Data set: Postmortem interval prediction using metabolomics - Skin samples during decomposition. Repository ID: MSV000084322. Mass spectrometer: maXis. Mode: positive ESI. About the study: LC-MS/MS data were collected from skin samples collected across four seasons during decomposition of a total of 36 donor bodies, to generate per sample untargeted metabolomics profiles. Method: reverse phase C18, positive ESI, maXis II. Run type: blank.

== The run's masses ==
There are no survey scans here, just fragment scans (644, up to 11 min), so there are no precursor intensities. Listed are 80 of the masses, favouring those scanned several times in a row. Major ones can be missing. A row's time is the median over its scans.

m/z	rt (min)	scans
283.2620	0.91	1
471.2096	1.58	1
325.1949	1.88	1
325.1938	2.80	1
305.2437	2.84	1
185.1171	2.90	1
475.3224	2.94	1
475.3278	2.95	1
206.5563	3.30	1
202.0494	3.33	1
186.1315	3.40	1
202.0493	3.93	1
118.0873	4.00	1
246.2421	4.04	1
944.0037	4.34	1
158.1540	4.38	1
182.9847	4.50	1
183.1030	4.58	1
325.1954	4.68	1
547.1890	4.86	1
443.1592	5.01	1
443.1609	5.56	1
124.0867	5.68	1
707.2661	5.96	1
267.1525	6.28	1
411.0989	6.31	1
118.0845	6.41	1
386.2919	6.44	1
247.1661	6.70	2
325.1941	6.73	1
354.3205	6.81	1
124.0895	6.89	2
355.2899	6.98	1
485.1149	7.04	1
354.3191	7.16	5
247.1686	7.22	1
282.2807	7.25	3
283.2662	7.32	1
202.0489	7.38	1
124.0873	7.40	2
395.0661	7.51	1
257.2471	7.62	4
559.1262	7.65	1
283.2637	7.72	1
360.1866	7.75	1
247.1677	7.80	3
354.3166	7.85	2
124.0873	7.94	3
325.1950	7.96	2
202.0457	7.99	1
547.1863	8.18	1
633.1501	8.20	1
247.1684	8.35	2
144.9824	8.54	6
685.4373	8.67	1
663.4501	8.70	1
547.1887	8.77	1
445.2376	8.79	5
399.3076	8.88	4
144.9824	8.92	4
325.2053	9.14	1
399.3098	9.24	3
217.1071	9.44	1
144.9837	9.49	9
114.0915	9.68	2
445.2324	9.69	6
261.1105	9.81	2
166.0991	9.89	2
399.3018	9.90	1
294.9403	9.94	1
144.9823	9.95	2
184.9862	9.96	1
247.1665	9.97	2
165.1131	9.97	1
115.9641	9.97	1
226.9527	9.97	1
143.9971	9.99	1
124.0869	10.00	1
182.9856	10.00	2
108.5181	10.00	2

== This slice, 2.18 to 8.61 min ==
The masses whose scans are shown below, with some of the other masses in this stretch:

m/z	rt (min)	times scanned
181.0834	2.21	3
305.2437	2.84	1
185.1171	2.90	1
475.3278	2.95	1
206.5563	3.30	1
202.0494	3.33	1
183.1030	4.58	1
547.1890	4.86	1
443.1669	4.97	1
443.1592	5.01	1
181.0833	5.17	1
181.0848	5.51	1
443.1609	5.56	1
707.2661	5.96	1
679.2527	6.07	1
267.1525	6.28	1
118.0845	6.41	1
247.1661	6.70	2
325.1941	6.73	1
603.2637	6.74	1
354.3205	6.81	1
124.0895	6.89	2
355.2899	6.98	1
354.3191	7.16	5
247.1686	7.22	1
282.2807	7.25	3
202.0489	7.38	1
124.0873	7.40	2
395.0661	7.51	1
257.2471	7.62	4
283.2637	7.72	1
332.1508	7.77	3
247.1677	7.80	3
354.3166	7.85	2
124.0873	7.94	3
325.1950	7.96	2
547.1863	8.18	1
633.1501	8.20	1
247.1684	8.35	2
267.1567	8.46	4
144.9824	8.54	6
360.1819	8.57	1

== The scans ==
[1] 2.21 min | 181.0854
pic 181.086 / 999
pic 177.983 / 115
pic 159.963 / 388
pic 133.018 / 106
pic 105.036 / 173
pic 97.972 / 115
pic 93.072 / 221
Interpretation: Best ion formula, uncertain: C10H13O3+. A better scan would help confirm this.

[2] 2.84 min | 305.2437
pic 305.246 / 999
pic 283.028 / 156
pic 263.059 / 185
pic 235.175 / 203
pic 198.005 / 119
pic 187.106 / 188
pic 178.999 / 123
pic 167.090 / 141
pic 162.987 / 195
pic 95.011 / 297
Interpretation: Best ion formula, uncertain: C18H34NaO2+. This ion alone may not settle the call.

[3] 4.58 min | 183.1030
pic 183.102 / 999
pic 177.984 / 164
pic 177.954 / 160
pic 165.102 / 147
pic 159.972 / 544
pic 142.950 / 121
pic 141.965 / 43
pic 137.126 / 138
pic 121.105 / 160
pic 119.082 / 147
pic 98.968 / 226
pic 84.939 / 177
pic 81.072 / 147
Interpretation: Best ion formula, uncertain: C10H15O3+. A better scan would help confirm this. Some main peaks are unassigned, so the spectrum may be mixed.

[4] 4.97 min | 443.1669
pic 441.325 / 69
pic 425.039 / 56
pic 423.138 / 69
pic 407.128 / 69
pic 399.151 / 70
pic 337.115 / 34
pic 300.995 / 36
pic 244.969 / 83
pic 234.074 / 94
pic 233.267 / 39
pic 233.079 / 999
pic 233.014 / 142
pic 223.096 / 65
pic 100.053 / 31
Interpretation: Best ion formula, uncertain: C22H28NaO8+. A better scan would help confirm this. (p = 0.80)

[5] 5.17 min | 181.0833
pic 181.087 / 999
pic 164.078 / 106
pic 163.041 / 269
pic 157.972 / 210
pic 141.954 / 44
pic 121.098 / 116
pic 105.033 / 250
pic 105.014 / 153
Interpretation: Best ion formula, uncertain: C10H13O3+. This ion alone may not settle the call.

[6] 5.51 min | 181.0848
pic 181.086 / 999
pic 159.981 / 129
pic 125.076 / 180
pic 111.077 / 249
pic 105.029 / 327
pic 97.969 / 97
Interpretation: Best ion formula, uncertain: C10H13O3+. This ion alone may not settle the call.

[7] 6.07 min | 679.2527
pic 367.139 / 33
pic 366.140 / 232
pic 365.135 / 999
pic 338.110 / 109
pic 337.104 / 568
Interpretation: Tentative formulas, best first: C40H39O10+ 0.15. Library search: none.

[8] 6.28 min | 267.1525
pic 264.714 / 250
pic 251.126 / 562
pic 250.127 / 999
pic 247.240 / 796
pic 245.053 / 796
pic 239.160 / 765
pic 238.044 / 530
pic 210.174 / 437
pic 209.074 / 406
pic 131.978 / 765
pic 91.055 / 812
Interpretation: Precursor loses NH3 to 250.127, CO to 239.160. By mass alone: 91.055 C7H7+. Possible markers: 91.055 (benzyl or tropylium). Formula: undetermined. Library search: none.

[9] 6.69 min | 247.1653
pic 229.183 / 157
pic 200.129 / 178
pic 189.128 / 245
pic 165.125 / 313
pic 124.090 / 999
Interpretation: Best ion formula, uncertain: C12H19N6+. A better scan would help confirm this.

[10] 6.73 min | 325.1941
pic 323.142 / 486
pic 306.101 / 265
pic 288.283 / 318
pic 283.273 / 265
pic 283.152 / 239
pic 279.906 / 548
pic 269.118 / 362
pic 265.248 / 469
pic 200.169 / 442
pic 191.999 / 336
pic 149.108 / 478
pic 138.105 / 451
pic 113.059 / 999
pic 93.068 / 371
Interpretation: Best ion formula, uncertain: C16H30NaO5+. This ion alone may not settle the call.

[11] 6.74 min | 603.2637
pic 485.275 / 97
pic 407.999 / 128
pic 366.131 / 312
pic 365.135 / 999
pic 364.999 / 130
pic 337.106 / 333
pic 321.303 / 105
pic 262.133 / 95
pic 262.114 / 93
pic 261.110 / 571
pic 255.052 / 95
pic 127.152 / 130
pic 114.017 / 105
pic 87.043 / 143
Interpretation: By mass alone: 87.043 C4H7O2+. Formula: undetermined. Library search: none.

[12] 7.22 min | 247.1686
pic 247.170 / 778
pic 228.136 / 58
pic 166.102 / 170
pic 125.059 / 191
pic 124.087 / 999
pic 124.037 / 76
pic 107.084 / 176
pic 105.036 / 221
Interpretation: Possibly a dimer of the ion at 124.087. Tentative formulas, best first: C16H23O2+ 0.68. If C16H23O2+: assigned ions: 125.059 C7H9O2+, 107.084 C8H11+. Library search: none.

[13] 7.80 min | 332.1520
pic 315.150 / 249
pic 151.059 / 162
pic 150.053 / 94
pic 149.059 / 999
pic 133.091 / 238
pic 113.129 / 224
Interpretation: Best ion formula, uncertain: C18H22NO5+. A better scan would help confirm this. (p = 0.82).
Peaks:
- 149.059 C9H9O2+ (C9H13NO3 lost)
- 151.059 C5H11O5+ (C13H11N lost)

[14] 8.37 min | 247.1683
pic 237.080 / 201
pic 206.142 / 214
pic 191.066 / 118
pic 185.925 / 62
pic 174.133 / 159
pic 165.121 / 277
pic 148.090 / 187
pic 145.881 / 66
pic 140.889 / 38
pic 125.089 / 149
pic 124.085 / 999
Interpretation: Best ion formula, uncertain: C12H19N6+. A better scan would help confirm this. (p = 0.89).
Peaks:
- 124.085 C6H10N3+ (C6H9N3 lost)
- 206.142 C10H16N5+ (C2H3N lost)

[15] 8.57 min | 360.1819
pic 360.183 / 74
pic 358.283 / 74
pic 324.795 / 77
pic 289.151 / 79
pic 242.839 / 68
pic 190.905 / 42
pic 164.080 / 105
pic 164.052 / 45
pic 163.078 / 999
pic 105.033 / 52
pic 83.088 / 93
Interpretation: Composition C20H26NO5+; not identified further. A better scan would help confirm this. Some main peaks are unassigned, so the spectrum may be mixed.

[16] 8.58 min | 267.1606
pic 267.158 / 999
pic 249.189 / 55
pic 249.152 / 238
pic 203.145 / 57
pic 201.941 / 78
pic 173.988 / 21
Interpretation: Composition C15H23O4+; not identified further. A better scan would help confirm this.

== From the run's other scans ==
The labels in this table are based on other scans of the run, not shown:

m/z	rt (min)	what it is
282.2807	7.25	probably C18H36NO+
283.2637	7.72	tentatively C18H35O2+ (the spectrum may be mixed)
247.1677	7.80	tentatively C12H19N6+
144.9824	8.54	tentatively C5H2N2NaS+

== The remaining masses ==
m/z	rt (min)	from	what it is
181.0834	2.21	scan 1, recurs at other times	tentatively C10H13O3+ (perhaps background, or a peak's tail)
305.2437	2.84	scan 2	tentatively C18H34NaO2+
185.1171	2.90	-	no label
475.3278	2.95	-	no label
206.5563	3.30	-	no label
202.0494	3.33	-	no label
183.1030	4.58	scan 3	tentatively C10H15O3+ (the spectrum may be mixed)
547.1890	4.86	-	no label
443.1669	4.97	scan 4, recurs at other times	tentatively C22H28NaO8+ (perhaps background, or a peak's tail)
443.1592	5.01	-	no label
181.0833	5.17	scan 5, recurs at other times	tentatively C10H13O3+ (perhaps background, or a peak's tail)
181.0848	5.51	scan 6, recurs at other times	tentatively C10H13O3+ (perhaps background, or a peak's tail)
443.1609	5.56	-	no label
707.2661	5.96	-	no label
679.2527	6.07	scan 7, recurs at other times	no label (perhaps background, or a peak's tail)
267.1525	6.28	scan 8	no label
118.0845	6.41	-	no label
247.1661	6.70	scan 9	tentatively C12H19N6+
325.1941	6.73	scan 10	tentatively C16H30NaO5+
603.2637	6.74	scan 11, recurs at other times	no label (perhaps background, or a peak's tail)
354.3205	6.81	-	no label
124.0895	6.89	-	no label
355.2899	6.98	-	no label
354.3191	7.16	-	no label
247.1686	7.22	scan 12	no label
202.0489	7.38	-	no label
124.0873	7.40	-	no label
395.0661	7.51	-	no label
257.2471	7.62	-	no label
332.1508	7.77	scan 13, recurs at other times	tentatively C18H22NO5+ (perhaps background, or a peak's tail)
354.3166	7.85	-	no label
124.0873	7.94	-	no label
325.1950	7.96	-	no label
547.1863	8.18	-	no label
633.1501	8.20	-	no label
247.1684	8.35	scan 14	tentatively C12H19N6+
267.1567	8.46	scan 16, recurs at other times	probably C15H23O4+ (perhaps background, or a peak's tail)
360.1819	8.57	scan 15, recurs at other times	probably C20H26NO5+ (the spectrum may be mixed) (perhaps background, or a peak's tail)